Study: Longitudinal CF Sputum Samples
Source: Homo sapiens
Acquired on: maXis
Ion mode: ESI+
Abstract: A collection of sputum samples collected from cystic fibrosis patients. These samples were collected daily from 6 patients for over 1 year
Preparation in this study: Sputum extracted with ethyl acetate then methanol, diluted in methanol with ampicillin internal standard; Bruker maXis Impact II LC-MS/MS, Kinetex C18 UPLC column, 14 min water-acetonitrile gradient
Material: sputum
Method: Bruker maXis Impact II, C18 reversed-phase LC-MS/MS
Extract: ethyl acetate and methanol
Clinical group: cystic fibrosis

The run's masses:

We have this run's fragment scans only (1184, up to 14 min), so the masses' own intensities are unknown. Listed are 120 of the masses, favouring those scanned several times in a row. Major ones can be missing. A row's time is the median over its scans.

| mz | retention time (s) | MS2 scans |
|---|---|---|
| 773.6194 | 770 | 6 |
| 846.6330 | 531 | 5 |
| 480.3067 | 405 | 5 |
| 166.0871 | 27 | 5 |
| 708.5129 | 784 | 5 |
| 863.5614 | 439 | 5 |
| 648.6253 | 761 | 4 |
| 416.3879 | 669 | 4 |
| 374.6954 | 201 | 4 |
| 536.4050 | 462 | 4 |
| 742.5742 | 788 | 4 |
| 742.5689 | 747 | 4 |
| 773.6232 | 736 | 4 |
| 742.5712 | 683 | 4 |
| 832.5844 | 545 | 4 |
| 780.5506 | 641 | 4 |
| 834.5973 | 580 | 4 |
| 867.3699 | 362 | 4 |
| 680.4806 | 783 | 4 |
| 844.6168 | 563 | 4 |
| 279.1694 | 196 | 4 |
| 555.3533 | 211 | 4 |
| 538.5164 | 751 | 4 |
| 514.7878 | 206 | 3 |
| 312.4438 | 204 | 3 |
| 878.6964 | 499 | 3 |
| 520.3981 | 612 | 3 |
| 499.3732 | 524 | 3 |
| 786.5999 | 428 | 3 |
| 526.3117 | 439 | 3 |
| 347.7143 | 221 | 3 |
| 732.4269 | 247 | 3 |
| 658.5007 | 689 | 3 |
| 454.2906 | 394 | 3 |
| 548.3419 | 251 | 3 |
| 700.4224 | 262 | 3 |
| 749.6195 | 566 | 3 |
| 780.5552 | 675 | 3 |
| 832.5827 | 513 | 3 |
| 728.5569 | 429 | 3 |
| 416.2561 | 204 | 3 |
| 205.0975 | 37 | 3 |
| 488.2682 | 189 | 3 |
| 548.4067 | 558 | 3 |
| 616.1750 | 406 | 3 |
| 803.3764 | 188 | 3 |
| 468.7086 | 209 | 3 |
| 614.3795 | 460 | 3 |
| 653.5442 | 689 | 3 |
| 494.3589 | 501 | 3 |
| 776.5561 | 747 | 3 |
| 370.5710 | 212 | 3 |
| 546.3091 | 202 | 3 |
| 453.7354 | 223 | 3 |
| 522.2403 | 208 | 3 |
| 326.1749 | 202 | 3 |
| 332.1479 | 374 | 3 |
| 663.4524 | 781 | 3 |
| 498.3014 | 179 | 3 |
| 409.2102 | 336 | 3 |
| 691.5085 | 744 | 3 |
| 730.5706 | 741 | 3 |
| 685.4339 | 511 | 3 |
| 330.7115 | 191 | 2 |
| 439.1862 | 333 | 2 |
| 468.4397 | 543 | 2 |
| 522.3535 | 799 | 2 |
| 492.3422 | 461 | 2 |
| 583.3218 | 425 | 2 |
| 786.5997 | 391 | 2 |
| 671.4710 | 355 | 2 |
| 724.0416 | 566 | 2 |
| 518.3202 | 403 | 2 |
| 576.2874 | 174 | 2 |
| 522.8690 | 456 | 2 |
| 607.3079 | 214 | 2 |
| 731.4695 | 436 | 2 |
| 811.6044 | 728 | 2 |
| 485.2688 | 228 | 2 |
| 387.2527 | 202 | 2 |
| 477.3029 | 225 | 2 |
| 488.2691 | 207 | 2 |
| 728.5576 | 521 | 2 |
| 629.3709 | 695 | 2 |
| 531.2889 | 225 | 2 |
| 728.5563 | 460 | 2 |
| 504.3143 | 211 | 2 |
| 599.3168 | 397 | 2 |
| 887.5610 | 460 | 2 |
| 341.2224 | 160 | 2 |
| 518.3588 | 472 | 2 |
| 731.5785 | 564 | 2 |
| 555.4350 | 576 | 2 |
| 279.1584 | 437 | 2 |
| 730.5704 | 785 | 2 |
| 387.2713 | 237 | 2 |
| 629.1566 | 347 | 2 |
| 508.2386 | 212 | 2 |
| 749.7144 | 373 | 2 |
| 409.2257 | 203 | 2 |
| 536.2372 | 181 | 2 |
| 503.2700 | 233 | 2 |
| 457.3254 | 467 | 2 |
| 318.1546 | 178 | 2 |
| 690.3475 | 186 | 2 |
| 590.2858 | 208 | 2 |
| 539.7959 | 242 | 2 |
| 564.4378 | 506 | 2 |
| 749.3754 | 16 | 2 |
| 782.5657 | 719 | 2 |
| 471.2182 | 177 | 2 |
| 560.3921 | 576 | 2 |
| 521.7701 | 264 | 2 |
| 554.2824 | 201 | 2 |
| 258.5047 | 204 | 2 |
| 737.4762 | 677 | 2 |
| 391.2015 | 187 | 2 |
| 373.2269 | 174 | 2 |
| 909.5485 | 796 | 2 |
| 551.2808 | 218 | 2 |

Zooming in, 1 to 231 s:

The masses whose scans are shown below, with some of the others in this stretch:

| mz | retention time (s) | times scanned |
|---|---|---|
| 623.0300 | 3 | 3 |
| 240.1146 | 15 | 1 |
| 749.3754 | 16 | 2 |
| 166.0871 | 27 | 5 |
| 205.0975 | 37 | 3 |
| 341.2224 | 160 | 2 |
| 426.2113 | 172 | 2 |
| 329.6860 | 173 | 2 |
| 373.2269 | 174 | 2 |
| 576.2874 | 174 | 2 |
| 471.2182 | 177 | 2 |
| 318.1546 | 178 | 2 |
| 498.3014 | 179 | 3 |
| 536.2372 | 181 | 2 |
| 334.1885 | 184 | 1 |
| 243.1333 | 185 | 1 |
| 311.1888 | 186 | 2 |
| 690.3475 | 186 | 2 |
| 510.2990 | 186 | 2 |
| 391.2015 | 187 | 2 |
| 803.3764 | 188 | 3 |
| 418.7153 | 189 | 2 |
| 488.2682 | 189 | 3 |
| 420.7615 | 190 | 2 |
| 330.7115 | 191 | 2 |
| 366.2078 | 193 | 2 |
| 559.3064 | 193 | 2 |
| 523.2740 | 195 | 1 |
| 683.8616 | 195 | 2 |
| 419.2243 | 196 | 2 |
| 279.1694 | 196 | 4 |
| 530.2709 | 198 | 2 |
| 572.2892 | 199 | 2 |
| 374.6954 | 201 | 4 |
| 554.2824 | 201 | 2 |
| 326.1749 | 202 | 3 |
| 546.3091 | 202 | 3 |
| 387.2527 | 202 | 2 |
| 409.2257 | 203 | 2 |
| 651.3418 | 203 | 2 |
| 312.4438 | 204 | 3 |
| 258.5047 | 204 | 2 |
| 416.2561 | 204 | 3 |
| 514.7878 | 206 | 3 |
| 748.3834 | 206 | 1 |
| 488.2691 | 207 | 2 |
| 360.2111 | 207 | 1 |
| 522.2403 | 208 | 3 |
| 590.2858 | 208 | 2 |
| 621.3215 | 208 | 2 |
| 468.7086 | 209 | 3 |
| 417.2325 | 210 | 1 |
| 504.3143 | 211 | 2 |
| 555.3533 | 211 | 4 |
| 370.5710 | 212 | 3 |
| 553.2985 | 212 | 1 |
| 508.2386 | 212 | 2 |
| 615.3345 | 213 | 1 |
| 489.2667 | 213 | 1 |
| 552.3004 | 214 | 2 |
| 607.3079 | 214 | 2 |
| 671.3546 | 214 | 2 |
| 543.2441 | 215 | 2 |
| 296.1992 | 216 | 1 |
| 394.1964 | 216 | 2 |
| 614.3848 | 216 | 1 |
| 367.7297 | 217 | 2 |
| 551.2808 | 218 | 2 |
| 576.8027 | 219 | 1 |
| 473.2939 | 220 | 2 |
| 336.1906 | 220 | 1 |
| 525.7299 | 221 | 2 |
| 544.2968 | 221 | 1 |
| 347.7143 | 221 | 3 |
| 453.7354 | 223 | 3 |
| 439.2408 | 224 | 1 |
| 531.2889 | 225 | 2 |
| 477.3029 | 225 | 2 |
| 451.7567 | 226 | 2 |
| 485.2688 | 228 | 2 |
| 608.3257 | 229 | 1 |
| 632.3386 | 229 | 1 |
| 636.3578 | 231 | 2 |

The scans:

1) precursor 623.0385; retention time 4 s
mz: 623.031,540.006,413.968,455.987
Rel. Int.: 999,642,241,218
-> Reads as inorganic or metal-containing ion. This scan alone may not settle the call.

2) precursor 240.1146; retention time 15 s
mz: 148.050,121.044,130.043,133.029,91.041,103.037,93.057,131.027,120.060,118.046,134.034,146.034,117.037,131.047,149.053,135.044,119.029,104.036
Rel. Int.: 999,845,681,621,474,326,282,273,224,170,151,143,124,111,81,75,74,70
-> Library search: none. Candidate ion formulas, none certain: C11H18N3OS+ 0.09. By mass alone: 103.037 C4H7O3+.

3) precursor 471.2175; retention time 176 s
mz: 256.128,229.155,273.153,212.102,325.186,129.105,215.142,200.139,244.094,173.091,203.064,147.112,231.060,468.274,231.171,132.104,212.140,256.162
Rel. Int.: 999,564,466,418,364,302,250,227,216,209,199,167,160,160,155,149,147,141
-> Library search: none. No formula scored well. Losses from the precursor: C12H20O10 to 147.112.

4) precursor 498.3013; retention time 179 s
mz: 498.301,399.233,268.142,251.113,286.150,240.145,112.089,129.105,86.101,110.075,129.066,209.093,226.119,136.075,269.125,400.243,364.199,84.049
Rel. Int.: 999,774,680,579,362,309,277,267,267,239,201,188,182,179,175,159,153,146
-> C22H40N7O6+; most likely C22H39N7O6 as [M+H]+. No structure assigned.
Ranked candidates for C22H39N7O6 [M+H]+: CC(C)CC(NC(=O)C(CCCNC(=N)N)NC(=O)C1CCC(=O)N1)C(=O)NC(C(=O)O)C(C)C (in silico) 0.12; CCC(C)C(NC(=O)C(CCCNC(=N)N)NC(=O)C1CCC(=O)N1)C(=O)NC(C(=O)O)C(C)C (in silico) 0.05; none of these 0.83
Assigned peaks: 129.066 = C5H9N2O2+; 136.075 = C8H10NO+; 209.093 = C10H13N2O3+; 251.113 = C11H15N4O3+; 364.199 = C17H26N5O4+ loss of C5H14N2O2; 399.233 = C17H31N6O5+ loss of C5H9NO; 498.301 = precursor

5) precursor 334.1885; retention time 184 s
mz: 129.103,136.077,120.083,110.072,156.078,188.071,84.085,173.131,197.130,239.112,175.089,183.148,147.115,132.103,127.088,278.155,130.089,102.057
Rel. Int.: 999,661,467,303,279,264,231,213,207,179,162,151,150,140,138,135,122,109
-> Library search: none. No formula scored well. By mass alone: 129.103 C6H13N2O+, 127.088 C6H11N2O+.

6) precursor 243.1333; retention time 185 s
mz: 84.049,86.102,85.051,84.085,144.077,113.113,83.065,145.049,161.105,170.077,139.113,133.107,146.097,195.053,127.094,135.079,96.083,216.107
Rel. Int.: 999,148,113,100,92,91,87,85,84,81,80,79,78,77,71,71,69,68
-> Best ion formula, uncertain: C11H19N2O4+. This scan alone may not settle the call. Some main peaks are unassigned, so the spectrum may be mixed.

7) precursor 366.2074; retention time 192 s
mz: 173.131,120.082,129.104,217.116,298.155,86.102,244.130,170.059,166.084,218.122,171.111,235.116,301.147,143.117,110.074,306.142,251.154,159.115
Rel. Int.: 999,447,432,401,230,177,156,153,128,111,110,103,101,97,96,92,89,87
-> The ion is C14H33NNaO8+. Another ion of the same compound would help confirm this.
Assigned peaks: 120.082 = C8H10N+

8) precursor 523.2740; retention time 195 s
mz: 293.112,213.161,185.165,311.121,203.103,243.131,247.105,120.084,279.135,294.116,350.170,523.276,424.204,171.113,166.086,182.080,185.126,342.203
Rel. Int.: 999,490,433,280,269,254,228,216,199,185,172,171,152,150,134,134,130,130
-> C25H39N4O8+; most likely C25H38N4O8 as [M+H]+. No structure assigned. Likely class: Polypeptides.
Assigned peaks: 166.086 = C9H12NO2+; 171.113 = C8H15N2O2+; 182.080 = C9H12NO3+; 185.126 = C9H17N2O2+; 185.165 = C10H21N2O+; 203.103 = C8H15N2O4+; 213.161 = C11H21N2O2+; 293.112 = C14H17N2O5+; 424.204 = C20H30N3O7+ loss of C5H9NO; 523.276 = precursor

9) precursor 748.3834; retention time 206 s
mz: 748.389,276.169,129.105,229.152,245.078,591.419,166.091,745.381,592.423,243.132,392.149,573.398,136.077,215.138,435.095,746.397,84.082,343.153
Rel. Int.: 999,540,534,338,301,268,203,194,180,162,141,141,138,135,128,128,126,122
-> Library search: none. No formula scored well. By mass alone: 84.082 C5H10N+. Possible markers: 84.082 (lysine or pipecolate immonium).

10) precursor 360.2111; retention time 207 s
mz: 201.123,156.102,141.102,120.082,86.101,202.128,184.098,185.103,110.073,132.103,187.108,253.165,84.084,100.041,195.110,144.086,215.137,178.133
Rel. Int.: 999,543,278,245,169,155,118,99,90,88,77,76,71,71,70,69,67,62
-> C16H30N3O6+; most likely C16H29N3O6 as [M+H]+. No structure assigned. This scan alone may not settle the call.
Ranked candidates for C16H29N3O6 [M+H]+: Asp-Ile-Ile, CCC(C)C(NC(=O)C(NC(=O)C(N)CC(=O)O)C(C)CC)C(=O)O 0.07; Asp-Leu-Leu, CC(C)CC(NC(=O)C(CC(C)C)NC(=O)C(N)CC(=O)O)C(=O)O 0.07; Asp-Ile-Leu, CCC(C)C(NC(=O)C(N)CC(=O)O)C(=O)NC(CC(C)C)C(=O)O 0.07; Leu-Asp-Leu, CC(C)CC(N)C(=O)NC(CC(=O)O)C(=O)NC(CC(C)C)C(=O)O 0.05; Asp-Leu-Ile, CCC(C)C(NC(=O)C(CC(C)C)NC(=O)C(N)CC(=O)O)C(=O)O 0.04; none of these 0.70
Assigned peaks: 120.082 = C8H10N+; 132.103 = C6H14NO2+; 141.102 = C7H13N2O+; 156.102 = C8H14NO2+; 178.133 = C10H16N3+ loss of C6H14O6; 187.108 = C8H15N2O3+ loss of C8H15NO3; 201.123 = C9H17N2O3+ loss of C7H13NO3; 215.137 = C10H19N2O3+ loss of C6H11NO3; 253.165 = C11H25O6+ loss of C5H5N3

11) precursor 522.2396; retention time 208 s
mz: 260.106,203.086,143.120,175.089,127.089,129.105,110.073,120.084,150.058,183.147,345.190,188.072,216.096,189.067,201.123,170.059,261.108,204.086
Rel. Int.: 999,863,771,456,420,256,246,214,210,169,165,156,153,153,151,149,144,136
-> Best ion formula, uncertain: C21H40N5O6S2+.
Assigned peaks: 120.084 = C5H14NS+; 150.058 = C5H12NO2S+; 175.089 = C7H15N2OS+; 201.123 = C9H17N2O3+; 216.096 = C8H14N3O4+

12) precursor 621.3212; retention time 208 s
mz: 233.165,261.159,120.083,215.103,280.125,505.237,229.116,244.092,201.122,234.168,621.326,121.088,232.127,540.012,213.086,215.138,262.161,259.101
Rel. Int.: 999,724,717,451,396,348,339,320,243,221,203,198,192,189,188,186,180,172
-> C29H45N6O9+; most likely C29H44N6O9 as [M+H]+. No structure assigned.
Ranked candidates for C29H44N6O9 [M+H]+: CCC(C)C(NC(=O)C(N)Cc1ccccc1)C(=O)NC(CCC(=O)O)C(=O)NC(CC(N)=O)C(=O)NC(C(=O)O)C(C)C (in silico) 0.06; CC(C)CC(NC(=O)C(N)Cc1ccccc1)C(=O)NC(CCC(=O)O)C(=O)NC(CC(N)=O)C(=O)NC(C(=O)O)C(C)C (in silico) 0.05; none of these 0.89
Assigned peaks: 201.122 = C9H17N2O3+; 215.138 = C10H19N2O3+; 232.127 = C9H18N3O4+; 233.165 = C14H21N2O+; 244.092 = C9H14N3O5+; 261.159 = C15H21N2O2+; 621.326 = precursor

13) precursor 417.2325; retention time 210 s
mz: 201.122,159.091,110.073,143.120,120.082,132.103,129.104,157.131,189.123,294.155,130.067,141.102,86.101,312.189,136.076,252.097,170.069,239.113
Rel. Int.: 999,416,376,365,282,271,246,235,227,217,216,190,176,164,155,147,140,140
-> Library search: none. No formula scored well. By mass alone: 132.103 C6H14NO2+.

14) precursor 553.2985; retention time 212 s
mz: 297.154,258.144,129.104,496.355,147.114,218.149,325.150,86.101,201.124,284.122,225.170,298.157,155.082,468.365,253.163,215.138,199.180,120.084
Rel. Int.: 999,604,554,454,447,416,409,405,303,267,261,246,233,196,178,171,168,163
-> Best ion formula, uncertain: C26H42N5O8+. The selected precursor is its M+1 isotope peak.

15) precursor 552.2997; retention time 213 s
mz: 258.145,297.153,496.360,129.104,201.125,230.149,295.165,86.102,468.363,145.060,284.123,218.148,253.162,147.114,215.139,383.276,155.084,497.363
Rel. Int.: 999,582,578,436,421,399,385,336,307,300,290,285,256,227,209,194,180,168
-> C26H42N5O8+; most likely C26H41N5O8 as [M+H]+. No structure assigned.
Assigned peaks: 145.060 = C5H9N2O3+; 147.114 = C6H15N2O2+; 155.084 = C12H11+; 215.139 = C10H19N2O3+; 218.148 = C9H20N3O3+; 230.149 = C10H20N3O3+; 253.162 = C11H25O6+; 258.145 = C11H20N3O4+; 284.123 = C12H18N3O5+; 295.165 = C15H23N2O4+

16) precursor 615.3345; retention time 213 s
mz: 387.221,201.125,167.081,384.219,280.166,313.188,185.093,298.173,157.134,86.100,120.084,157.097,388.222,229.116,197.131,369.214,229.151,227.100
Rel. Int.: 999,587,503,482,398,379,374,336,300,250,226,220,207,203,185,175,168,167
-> Best ion formula, uncertain: C27H47N6O10+. This scan alone may not settle the call.
Assigned peaks: 157.097 = C7H13N2O2+; 157.134 = C8H17N2O+; 167.081 = C8H11N2O2+; 185.093 = C8H13N2O3+; 197.131 = C15H17+; 229.151 = C11H21N2O3+

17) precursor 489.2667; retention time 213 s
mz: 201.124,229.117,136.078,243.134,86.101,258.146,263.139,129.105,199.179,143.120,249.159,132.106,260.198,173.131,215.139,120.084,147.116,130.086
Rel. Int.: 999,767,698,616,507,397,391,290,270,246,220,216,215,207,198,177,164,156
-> Best ion formula, uncertain: C25H37N4O6+. Another ion of the same compound would help confirm this.
Assigned peaks: 130.086 = C6H12NO2+; 147.116 = C11H15+; 173.131 = C13H17+; 199.179 = C11H23N2O+; 201.124 = C9H17N2O3+; 215.139 = C10H19N2O3+; 229.117 = C10H17N2O4+; 243.134 = C11H19N2O4+; 249.159 = C14H21N2O2+; 263.139 = C14H19N2O3+

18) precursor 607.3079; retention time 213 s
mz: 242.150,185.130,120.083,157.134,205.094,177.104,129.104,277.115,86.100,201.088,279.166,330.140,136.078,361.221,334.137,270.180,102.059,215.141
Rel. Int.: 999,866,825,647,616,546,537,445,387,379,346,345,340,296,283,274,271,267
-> C28H43N6O9+; most likely C28H42N6O9 as [M+H]+. No structure assigned. This scan alone may not settle the call.
Assigned peaks: 157.134 = C8H17N2O+; 177.104 = C10H13N2O+; 205.094 = C6H13N4O4+; 270.180 = C13H24N3O3+; 330.140 = C12H20N5O6+

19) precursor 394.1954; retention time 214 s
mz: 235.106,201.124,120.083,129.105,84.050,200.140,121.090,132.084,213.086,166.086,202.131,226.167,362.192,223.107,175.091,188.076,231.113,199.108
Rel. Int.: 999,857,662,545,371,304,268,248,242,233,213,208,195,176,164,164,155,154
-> [M+H]+ of C19H27N3O6; a weak lead is Asp-Leu-Phe, CC(C)CC(NC(=O)C(N)CC(=O)O)C(=O)NC(Cc1ccccc1)C(=O)O or something close to it. This scan alone may not settle the call.
Assigned peaks: 166.086 = C9H12NO2+; 199.108 = C9H15N2O3+ loss of C10H13NO3; 200.140 = C9H18N3O2+ loss of C10H10O4; 201.124 = C9H17N2O3+ loss of C10H11NO3; 213.086 = C9H13N2O4+ loss of C10H15NO2; 223.107 = C11H15N2O3+ loss of C8H13NO3; 231.113 = C13H15N2O2+ loss of C6H13NO4; 235.106 = C12H15N2O3+ loss of C7H13NO3

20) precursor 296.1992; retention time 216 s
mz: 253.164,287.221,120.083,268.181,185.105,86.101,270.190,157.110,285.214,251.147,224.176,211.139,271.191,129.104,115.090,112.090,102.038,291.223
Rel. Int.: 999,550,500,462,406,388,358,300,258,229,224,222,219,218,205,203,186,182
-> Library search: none. No formula scored well. By mass alone: 129.104 C6H13N2O+.

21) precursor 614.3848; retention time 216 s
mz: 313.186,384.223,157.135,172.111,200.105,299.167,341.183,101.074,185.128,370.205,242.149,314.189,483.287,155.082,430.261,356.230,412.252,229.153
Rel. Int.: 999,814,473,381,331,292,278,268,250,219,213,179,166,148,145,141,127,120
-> [M+H]+ of C28H51N7O8; a weak lead is CCC(C)C(NC(=O)C(NC(=O)C(C)NC(=O)C(C)N)C(C)C)C(=O)NC(CCC(N)=O)C(=O)NC(CC(C)C)C(=O)O or something close to it.
Assigned peaks: 155.082 = C7H11N2O2+; 157.135 = C8H17N2O+; 172.111 = C12H14N+; 185.128 = C9H17N2O2+; 229.153 = C11H21N2O3+; 242.149 = C11H20N3O3+; 341.183 = C15H25N4O5+; 483.287 = C22H39N6O6+ loss of C6H13NO2

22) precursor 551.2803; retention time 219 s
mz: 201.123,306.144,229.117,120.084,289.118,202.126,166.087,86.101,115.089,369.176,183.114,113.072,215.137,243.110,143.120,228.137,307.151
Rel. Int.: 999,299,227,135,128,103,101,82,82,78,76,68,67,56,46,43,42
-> C25H39N6O8+; most likely C25H38N6O8 as [M+H]+. No structure assigned.
Assigned peaks: 113.072 = C5H9N2O+; 166.087 = C9H12NO2+; 183.114 = C9H15N2O2+; 201.123 = C9H17N2O3+; 215.137 = C10H19N2O3+; 228.137 = C15H18NO+

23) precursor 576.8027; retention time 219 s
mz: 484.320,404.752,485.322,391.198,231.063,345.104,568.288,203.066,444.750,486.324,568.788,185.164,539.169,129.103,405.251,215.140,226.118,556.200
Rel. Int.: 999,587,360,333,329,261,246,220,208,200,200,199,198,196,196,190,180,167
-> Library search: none. No formula scored well.

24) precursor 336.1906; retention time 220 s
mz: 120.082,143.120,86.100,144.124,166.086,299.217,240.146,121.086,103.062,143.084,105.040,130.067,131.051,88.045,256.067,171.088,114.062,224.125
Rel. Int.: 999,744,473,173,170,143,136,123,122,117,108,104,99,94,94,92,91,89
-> C17H26N3O4+; most likely C17H25N3O4 as [M+H]+. No structure assigned.

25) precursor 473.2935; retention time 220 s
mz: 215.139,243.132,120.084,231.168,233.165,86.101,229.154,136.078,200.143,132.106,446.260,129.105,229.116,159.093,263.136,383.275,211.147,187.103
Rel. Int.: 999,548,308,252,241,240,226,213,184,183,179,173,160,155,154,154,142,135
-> Best ion formula, uncertain: C22H41N4O7+. This scan alone may not settle the call.
Assigned peaks: 159.093 = C10H11N2+; 200.143 = C14H18N+; 211.147 = C16H19+; 215.139 = C10H19N2O3+; 229.154 = C11H21N2O3+; 231.168 = C11H23N2O3+; 233.165 = C14H21N2O+; 243.132 = C11H19N2O4+; 263.136 = C9H19N4O5+

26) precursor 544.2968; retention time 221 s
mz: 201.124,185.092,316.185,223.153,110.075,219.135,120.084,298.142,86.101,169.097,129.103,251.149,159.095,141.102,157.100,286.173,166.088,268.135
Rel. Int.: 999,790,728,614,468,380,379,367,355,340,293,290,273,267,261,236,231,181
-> Best ion formula, uncertain: C24H42N5O9+. This scan alone may not settle the call.
Assigned peaks: 129.103 = C6H13N2O+; 141.102 = C7H13N2O+; 157.100 = C12H13+; 166.088 = C9H12NO2+; 169.097 = C8H13N2O2+; 185.092 = C8H13N2O3+; 201.124 = C9H17N2O3+

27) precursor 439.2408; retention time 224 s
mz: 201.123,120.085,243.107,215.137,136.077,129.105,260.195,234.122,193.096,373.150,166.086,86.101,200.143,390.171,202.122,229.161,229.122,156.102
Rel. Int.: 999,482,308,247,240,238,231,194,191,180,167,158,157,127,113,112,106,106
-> Best ion formula, uncertain: C22H35N2O7+. This scan alone may not settle the call.
Assigned peaks: 136.077 = C8H10NO+; 156.102 = C8H14NO2+; 166.086 = C9H12NO2+; 193.096 = C10H13N2O2+; 200.143 = C14H18N+; 201.123 = C9H17N2O3+; 202.122 = C13H16NO+; 215.137 = C10H19N2O3+; 229.122 = C15H17O2+; 229.161 = C16H21O+

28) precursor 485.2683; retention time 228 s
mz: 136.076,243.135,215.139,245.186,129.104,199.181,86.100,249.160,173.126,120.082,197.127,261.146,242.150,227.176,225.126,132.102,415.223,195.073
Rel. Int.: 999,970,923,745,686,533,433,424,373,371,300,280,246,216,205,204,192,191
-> Possibly a dimer of the ion at 243.135. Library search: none. No formula scored well. By mass alone: 129.104 C6H13N2O+.

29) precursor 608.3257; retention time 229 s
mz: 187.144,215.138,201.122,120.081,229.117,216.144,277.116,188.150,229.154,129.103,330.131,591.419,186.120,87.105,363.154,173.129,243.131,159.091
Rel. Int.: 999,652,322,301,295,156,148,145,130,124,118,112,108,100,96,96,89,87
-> C29H46N5O9+; most likely C29H45N5O9 as [M+H]+. No structure assigned. This scan alone may not settle the call.
Ranked candidates for C29H45N5O9 [M+H]+: CCC(C)C(NC(=O)C(N)C(C)O)C(=O)NC(C(=O)NC(CCC(=O)O)C(=O)NC(Cc1ccccc1)C(=O)O)C(C)C (in silico) 0.07; CC(C)CC(NC(=O)C(N)C(C)O)C(=O)NC(C(=O)NC(CCC(=O)O)C(=O)NC(Cc1ccccc1)C(=O)O)C(C)C (in silico) 0.03; none of these 0.90
Assigned peaks: 120.081 = C8H10N+; 129.103 = C6H13N2O+; 159.091 = C10H11N2+; 173.129 = C8H17N2O2+; 187.144 = C9H19N2O2+; 201.122 = C9H17N2O3+; 215.138 = C10H19N2O3+; 229.117 = C10H17N2O4+; 229.154 = C11H21N2O3+

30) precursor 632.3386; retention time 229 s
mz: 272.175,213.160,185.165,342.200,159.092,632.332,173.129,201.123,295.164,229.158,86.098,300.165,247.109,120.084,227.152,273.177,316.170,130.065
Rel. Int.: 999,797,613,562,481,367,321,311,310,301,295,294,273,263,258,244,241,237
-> Best ion formula, uncertain: C30H46N7O8+.
Assigned peaks: 130.065 = C9H8N+; 159.092 = C10H11N2+; 173.129 = C8H17N2O2+; 185.165 = C10H21N2O+; 201.123 = C9H17N2O3+; 213.160 = C11H21N2O2+; 229.158 = C16H21O+; 272.175 = C16H22N3O+; 632.332 = precursor

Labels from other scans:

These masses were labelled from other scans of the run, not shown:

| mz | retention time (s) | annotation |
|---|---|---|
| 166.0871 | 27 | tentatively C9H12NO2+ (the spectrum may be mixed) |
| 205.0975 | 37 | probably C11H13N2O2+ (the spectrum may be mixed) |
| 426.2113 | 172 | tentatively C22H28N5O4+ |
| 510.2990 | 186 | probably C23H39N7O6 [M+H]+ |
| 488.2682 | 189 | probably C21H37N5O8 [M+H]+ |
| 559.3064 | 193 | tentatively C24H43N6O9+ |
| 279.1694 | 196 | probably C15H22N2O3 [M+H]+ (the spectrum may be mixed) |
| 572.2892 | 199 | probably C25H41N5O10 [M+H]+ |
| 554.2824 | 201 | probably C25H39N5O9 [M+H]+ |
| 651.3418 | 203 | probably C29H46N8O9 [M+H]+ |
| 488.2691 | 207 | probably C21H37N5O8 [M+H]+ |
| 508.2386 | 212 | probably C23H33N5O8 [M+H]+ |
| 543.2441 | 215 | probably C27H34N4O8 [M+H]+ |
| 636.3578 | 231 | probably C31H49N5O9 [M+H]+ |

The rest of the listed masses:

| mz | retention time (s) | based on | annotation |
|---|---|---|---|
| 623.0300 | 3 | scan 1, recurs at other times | probably an inorganic or metal-containing ion (perhaps background, or a peak's tail) |
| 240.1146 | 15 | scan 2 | unassigned |
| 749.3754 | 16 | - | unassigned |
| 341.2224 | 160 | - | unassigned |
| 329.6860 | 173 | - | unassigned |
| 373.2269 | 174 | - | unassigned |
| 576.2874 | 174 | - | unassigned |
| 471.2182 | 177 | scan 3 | unassigned |
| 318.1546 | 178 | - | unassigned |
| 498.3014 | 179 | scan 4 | probably C22H39N7O6 [M+H]+ |
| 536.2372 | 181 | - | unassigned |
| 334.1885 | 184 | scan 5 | unassigned |
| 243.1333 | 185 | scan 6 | tentatively C11H19N2O4+ (the spectrum may be mixed) |
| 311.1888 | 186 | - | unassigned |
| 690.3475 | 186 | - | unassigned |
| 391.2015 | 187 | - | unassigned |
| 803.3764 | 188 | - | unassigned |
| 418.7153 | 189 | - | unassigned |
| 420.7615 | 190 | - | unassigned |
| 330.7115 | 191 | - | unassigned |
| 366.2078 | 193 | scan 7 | probably C14H33NNaO8+ |
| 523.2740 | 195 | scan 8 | probably C25H38N4O8 [M+H]+ |
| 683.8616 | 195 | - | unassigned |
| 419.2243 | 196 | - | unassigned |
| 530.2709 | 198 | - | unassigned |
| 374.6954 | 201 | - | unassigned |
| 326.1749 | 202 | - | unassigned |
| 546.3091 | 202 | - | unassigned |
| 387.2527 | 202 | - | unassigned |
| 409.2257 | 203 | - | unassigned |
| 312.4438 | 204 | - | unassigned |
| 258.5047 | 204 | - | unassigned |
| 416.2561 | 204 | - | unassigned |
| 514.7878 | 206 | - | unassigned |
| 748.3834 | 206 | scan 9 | unassigned |
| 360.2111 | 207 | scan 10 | probably C16H29N3O6 [M+H]+ |
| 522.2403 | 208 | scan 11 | tentatively C21H40N5O6S2+ |
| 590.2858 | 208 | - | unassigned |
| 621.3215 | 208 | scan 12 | probably C29H44N6O9 [M+H]+ |
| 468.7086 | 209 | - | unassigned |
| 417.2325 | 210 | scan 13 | unassigned |
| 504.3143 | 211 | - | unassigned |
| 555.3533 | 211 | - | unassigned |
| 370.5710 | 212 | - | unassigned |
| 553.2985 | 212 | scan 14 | perhaps an isotope peak of C26H42N5O8+ |
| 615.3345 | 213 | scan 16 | tentatively C27H47N6O10+ |
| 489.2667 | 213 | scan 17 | tentatively C25H37N4O6+ |
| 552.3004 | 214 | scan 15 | probably C26H41N5O8 [M+H]+ |
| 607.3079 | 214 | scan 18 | probably C28H42N6O9 [M+H]+ |
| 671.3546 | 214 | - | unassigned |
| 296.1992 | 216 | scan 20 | unassigned |
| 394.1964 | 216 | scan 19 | tentatively Asp-Leu-Phe or an isomer, C19H27N3O6 [M+H]+ |
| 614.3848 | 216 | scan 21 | tentatively CCC(C)C(NC(=O)C(NC(=O)C(C)NC(=O)C(C)N)C(C)C)C(=O)NC(CCC(N)=O)C(=O)NC(CC(C)C)C(=O)O or an isomer, C28H51N7O8 [M+H]+ |
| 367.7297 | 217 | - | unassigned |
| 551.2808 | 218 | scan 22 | probably C25H38N6O8 [M+H]+ |
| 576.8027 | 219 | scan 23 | unassigned |
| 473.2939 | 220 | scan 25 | tentatively C22H41N4O7+ |
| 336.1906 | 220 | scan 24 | probably C17H25N3O4 [M+H]+ |
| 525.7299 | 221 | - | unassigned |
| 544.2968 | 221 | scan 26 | tentatively C24H42N5O9+ |
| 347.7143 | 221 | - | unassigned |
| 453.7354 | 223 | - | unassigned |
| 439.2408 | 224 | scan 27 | tentatively C22H35N2O7+ |
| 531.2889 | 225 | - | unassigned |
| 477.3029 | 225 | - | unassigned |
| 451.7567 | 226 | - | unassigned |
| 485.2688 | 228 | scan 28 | unassigned |
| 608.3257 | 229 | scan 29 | probably C29H45N5O9 [M+H]+ |
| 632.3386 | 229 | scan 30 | tentatively C30H46N7O8+ |